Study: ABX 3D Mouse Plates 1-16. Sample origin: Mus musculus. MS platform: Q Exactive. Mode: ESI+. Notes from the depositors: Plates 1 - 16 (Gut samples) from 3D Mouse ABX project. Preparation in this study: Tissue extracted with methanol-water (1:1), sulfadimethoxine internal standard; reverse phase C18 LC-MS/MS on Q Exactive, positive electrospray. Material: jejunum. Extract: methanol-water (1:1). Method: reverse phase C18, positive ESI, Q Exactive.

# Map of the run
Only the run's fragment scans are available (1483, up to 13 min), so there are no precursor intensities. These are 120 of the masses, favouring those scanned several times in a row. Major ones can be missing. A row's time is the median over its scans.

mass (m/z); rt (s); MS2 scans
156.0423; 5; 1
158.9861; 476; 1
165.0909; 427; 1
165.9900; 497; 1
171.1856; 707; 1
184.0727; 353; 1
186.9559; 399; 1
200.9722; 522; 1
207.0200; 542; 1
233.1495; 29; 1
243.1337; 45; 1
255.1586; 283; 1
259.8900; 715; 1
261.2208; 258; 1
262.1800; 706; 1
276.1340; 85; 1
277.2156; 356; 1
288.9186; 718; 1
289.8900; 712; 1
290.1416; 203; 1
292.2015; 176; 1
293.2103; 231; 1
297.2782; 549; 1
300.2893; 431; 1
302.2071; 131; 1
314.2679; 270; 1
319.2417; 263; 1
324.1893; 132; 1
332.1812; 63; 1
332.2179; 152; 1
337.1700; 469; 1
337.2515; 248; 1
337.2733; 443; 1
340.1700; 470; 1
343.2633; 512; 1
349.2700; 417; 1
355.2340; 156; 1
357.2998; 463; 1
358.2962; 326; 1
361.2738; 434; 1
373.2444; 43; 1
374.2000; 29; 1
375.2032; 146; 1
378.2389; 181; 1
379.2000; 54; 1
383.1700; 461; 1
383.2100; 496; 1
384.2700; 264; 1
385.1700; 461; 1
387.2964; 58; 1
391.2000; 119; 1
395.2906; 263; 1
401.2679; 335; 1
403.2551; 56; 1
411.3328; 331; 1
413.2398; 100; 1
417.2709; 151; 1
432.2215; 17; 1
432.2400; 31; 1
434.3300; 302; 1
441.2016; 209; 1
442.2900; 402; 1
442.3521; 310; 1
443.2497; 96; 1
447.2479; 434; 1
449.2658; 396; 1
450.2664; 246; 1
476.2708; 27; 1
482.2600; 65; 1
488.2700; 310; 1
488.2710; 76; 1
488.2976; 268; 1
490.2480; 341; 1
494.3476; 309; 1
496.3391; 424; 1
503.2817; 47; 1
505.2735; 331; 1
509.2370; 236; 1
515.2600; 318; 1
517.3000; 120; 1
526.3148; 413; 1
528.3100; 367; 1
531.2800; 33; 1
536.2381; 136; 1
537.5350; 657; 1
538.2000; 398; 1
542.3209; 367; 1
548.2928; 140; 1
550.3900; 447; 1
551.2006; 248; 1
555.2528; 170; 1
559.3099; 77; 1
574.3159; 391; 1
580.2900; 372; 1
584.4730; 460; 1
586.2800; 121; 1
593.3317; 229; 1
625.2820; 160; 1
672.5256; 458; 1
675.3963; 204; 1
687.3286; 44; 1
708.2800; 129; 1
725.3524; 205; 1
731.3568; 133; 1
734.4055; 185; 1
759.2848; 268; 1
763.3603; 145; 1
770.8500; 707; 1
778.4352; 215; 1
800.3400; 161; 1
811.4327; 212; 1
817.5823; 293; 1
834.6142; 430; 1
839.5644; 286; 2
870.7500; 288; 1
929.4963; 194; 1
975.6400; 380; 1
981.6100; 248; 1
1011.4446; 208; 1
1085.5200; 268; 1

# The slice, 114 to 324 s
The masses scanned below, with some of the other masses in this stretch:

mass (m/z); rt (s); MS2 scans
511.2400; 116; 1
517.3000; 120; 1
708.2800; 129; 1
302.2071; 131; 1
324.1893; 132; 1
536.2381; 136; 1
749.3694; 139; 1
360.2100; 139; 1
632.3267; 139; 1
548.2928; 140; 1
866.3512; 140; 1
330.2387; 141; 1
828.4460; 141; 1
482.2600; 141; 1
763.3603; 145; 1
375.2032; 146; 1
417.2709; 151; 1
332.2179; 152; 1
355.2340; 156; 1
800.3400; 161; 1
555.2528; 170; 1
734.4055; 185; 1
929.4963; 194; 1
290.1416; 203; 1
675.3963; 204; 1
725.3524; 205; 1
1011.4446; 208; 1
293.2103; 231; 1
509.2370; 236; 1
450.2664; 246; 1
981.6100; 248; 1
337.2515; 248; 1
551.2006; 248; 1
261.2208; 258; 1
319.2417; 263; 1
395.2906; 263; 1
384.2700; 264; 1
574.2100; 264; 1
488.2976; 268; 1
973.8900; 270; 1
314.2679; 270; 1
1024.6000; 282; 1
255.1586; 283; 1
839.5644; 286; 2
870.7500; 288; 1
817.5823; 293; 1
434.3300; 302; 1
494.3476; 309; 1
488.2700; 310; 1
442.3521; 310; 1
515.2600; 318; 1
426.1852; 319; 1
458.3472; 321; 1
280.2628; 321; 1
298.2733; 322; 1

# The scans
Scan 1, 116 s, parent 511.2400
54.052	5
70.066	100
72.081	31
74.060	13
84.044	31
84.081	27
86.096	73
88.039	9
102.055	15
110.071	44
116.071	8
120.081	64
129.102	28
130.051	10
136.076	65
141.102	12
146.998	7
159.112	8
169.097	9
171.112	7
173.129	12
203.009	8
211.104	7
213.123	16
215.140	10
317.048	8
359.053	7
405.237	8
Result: Fragment formulas: 136.076 C8H10NO+, 120.081 C8H10N+, 110.071 C5H8N3+, 86.096 C5H12N+, 84.044 C4H6NO+, 70.066 C4H8N+. Likely formula C23H34N4O9 ([M+H]+, ion C23H35N4O9+). Class: Polypeptides.

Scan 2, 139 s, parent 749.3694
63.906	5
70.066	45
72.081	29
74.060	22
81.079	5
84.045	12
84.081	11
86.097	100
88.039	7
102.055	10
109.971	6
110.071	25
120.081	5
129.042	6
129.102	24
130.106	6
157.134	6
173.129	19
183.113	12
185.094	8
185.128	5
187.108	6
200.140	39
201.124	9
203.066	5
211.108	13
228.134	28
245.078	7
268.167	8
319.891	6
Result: Fragments with one fitting formula: 129.102 C6H13N2O+, 110.071 C5H8N3+, 86.097 C5H12N+, 72.081 C4H10N+, 70.066 C4H8N+. Commonly read as 110.071 (histidine immonium), 86.097 (leucine or isoleucine immonium), 70.066 (proline immonium), though other structures fit. No formula scored well. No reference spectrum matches.

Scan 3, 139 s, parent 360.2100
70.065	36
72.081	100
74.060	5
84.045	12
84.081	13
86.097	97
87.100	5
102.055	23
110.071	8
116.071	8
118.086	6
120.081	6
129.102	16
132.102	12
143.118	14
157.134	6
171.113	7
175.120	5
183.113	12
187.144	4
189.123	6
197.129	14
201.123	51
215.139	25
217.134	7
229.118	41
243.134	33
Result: Fragments with one fitting formula: 129.102 C6H13N2O+, 102.055 C4H8NO2+, 86.097 C5H12N+, 72.081 C4H10N+, 70.065 C4H8N+. Commonly read as 86.097 (leucine or isoleucine immonium), 70.065 (proline immonium), though other structures fit. No formula scored well. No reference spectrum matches.

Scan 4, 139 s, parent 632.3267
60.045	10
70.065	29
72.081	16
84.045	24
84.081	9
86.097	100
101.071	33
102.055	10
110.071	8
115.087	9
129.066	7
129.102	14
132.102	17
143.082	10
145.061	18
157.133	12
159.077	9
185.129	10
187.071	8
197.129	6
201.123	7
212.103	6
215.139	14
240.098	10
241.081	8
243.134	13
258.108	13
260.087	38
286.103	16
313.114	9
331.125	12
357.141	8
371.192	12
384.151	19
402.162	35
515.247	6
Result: Assigned product ions: 402.162 C15H24N5O8+, 260.087 C9H14N3O6+, 101.071 C4H9N2O+, 86.097 C5H12N+, 84.045 C4H6NO+, 70.065 C4H8N+. Likely formula C26H45N7O11 ([M+H]+, ion C26H46N7O11+).

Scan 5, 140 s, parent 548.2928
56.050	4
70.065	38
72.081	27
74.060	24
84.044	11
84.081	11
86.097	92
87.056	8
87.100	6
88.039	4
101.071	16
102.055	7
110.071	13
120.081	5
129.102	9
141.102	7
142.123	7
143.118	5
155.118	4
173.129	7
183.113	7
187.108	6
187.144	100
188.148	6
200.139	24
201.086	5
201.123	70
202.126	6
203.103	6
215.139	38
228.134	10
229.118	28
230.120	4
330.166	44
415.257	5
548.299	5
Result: Likely formula C23H41N5O10 ([M+H]+, ion C23H42N5O10+). This scan alone may not settle the call.
Possible structures for C23H41N5O10 [M+H]+ (probability):
- CC(C)CC(NC(=O)C(NC(=O)C(N)CO)C(C)C)C(=O)NC(CCC(=O)O)C(=O)NC(C(=O)O)C(C)O (in silico) (10%)
- other (90%)

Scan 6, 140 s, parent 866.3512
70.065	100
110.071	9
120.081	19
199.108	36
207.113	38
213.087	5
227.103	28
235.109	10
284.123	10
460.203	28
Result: Peaks explained: 207.113 C11H15N2O2+, 199.108 C9H15N2O3+, 120.081 C8H10N+, 70.065 C4H8N+. Best ion formula, uncertain: C36H52N9O16+. Class: Polypeptides.
Possible structures for C36H51N9O16 [M+H]+ (probability):
- CC(NC(=O)C(CO)NC(=O)CNC(=O)C(CCC(=O)O)NC(=O)C1CCCN1C(=O)C(CC(=O)O)NC(=O)CNC(=O)C(Cc1ccccc1)NC(=O)C(N)CO)C(=O)O (in silico) (16%)
- other (84%)

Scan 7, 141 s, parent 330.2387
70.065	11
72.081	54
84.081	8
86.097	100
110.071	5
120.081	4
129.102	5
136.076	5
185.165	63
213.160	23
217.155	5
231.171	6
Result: Likely formula C16H31N3O4 ([M+H]+, ion C16H32N3O4+). Class: Polypeptides.
Possible structures for C16H31N3O4 [M+H]+ (probability):
- Leu-Val-Val, CC(C)CC(N)C(=O)NC(C(=O)NC(C(=O)O)C(C)C)C(C)C (11%)
- Ile-Val-Val, CCC(C)C(N)C(=O)NC(C(=O)NC(C(=O)O)C(C)C)C(C)C (5%)
- Val-Ile-Val, CCC(C)C(NC(=O)C(N)C(C)C)C(=O)NC(C(=O)O)C(C)C (5%)
- Val-Leu-Val, CC(C)CC(NC(=O)C(N)C(C)C)C(=O)NC(C(=O)O)C(C)C (3%)
- other (76%)

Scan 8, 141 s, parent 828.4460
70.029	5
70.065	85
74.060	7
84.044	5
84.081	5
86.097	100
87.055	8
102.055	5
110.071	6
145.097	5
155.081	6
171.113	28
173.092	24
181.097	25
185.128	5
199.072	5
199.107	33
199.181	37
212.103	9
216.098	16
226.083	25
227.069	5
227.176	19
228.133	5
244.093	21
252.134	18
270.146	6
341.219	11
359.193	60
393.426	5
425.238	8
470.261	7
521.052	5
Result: Assigned product ions: 199.181 C11H23N2O+, 199.107 C9H15N2O3+, 181.097 C9H13N2O2+, 171.113 C8H15N2O2+, 86.097 C5H12N+, 70.065 C4H8N+. Likely formula C36H61N9O13 ([M+H]+, ion C36H62N9O13+).

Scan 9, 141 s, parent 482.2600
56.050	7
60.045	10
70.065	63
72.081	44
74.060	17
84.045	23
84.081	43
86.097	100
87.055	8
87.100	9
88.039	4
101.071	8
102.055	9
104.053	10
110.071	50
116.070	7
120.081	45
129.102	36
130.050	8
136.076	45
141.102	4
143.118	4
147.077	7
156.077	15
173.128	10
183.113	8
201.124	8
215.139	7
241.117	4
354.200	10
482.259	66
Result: Fragments with one fitting formula: 136.076 C8H10NO+, 120.081 C8H10N+, 110.071 C5H8N3+, 86.097 C5H12N+, 70.065 C4H8N+. Commonly read as 136.076 (tyrosine immonium), 120.081 (phenylalanine immonium), 110.071 (histidine immonium), though other structures fit. Candidate ion formulas, none certain: C22H36N5O7+, score 0.12. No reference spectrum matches.

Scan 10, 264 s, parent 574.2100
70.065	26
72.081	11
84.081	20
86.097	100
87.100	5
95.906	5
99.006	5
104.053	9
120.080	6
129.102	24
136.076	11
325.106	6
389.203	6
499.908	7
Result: Fragments with one fitting formula: 136.076 C8H10NO+, 129.102 C6H13N2O+, 86.097 C5H12N+, 84.081 C5H10N+, 70.065 C4H8N+. Commonly read as 86.097 (leucine or isoleucine immonium), 84.081 (lysine or pipecolate immonium), 70.065 (proline immonium), though other structures fit. No formula scored well. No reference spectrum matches.

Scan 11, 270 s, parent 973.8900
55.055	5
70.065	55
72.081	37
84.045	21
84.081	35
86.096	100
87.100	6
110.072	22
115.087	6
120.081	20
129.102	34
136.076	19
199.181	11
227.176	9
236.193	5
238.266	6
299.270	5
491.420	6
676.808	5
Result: Fragments with one fitting formula: 129.102 C6H13N2O+, 86.096 C5H12N+, 84.081 C5H10N+, 72.081 C4H10N+, 70.065 C4H8N+. Commonly read as 86.096 (leucine or isoleucine immonium), 84.081 (lysine or pipecolate immonium), 70.065 (proline immonium), though other structures fit. No formula scored well. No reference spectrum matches.

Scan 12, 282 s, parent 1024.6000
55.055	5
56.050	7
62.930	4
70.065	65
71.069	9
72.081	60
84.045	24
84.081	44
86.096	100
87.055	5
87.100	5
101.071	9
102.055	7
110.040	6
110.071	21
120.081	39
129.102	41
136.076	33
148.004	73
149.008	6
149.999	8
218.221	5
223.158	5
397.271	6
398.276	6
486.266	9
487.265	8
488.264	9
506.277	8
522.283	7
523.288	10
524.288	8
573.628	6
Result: Fragments with one fitting formula: 129.102 C6H13N2O+, 86.096 C5H12N+, 84.081 C5H10N+, 72.081 C4H10N+, 70.065 C4H8N+. Commonly read as 86.096 (leucine or isoleucine immonium), 84.081 (lysine or pipecolate immonium), 70.065 (proline immonium), though other structures fit. No formula scored well. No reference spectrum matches.

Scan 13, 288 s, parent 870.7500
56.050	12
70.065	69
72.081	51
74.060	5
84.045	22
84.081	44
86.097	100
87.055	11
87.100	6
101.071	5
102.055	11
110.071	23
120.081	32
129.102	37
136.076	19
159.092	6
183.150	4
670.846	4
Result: Fragments with one fitting formula: 129.102 C6H13N2O+, 86.097 C5H12N+, 84.081 C5H10N+, 72.081 C4H10N+, 70.065 C4H8N+. Commonly read as 86.097 (leucine or isoleucine immonium), 84.081 (lysine or pipecolate immonium), 70.065 (proline immonium), though other structures fit. No formula scored well. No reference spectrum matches.

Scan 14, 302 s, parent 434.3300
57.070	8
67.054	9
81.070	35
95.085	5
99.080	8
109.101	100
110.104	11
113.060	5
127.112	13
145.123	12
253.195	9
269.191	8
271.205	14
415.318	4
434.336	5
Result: Fragments with one fitting formula: 145.123 C8H17O2+, 127.112 C8H15O+, 109.101 C8H13+, 81.070 C6H9+, 67.054 C5H7+. Candidate ion formulas, none certain: C23H48NO4S+, score 0.14. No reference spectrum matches.

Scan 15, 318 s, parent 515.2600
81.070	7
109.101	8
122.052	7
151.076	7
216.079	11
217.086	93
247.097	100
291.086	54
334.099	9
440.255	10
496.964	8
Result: Fragments with one fitting formula: 109.101 C8H13+, 81.070 C6H9+. Candidate ion formulas, none certain: C27H40NaO8+, score 0.13. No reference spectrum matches.

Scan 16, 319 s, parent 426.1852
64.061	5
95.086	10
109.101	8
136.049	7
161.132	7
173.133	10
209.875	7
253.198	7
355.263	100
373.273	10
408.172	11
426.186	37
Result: Fragments with one fitting formula: 173.133 C13H17+, 161.132 C12H17+, 109.101 C8H13+, 95.086 C7H11+. No formula scored well. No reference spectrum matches.

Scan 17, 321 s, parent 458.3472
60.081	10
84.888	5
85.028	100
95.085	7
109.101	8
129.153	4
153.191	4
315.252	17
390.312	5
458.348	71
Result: Peaks explained: 315.252 C18H35O4+, 85.028 C4H5O2+. [M+H]+ of CAR 18:1;O2, C25H47NO6 (rule-based lipid annotation).

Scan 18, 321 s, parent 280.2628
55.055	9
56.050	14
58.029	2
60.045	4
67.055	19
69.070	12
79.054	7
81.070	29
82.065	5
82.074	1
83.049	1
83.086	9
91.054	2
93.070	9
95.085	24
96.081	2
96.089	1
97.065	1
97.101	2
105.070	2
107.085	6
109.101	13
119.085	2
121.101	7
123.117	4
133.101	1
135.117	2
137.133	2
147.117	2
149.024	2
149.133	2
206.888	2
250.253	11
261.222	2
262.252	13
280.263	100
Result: Peaks explained: 95.085 C7H11+, 81.070 C6H9+. Composition C18H34NO+; not identified further.

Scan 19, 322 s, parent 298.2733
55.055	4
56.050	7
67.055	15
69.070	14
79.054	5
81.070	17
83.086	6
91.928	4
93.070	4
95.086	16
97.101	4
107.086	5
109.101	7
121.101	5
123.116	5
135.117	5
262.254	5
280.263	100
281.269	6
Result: Mass differences fit H2O to 280.263. Fragment formulas: 280.263 C18H34NO+, 81.070 C6H9+. Tentatively the lipid SPB 18:2;O2 (C18H35NO2, [M+H]+).

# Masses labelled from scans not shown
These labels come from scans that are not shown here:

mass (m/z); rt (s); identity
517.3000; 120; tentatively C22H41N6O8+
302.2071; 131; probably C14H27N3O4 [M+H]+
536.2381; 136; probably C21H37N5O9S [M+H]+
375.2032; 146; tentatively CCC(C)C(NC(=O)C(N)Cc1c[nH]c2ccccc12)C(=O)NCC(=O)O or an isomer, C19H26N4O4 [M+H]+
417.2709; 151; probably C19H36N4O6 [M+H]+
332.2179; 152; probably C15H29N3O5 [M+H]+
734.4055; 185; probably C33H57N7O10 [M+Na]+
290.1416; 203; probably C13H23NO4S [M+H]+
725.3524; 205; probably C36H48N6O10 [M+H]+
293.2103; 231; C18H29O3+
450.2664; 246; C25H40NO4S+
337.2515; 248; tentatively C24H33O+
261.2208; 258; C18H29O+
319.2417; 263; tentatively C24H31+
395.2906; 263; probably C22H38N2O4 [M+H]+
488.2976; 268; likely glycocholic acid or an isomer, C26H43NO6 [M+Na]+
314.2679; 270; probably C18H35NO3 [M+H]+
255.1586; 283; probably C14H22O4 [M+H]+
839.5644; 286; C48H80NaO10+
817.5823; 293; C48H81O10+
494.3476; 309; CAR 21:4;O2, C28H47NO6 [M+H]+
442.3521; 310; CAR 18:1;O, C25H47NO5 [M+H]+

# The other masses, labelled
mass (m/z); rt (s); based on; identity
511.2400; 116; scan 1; probably C23H34N4O9 [M+H]+
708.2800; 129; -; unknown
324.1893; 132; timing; probably [M+Na]+ of the molecule that gives 302.2071 (C14H27N3O4)
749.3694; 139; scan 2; unknown
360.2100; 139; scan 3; unknown
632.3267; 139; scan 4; probably C26H45N7O11 [M+H]+
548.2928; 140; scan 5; probably C23H41N5O10 [M+H]+
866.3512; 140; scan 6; tentatively C36H52N9O16+
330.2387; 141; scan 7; probably C16H31N3O4 [M+H]+
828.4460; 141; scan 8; probably C36H61N9O13 [M+H]+
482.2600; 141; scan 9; unknown
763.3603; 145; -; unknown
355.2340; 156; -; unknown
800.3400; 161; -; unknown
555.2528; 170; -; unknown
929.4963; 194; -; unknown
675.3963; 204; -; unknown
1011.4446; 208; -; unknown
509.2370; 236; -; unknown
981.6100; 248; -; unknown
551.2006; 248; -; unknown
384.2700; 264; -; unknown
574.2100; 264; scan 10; unknown
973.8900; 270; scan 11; unknown
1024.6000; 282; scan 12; unknown
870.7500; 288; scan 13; unknown
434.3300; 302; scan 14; unknown
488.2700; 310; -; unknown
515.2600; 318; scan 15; unknown
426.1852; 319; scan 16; unknown
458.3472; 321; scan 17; CAR 18:1;O2, C25H47NO6 [M+H]+
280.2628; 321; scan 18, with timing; probably [M+H-H2O]+ of the molecule that gives 298.2733 (tentatively SPB 18:2;O2)
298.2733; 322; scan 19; tentatively SPB 18:2;O2, C18H35NO2 [M+H]+

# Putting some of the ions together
- At 131 s, 2 masses probably come from one molecule, C14H27N3O4: 302.2071 [M+H]+ and 324.1893 [M+Na]+.
- At 322 s, 2 masses probably come from one molecule, tentatively SPB 18:2;O2 (C18H35NO2): 298.2733 [M+H]+ and 280.2628 [M+H-H2O]+.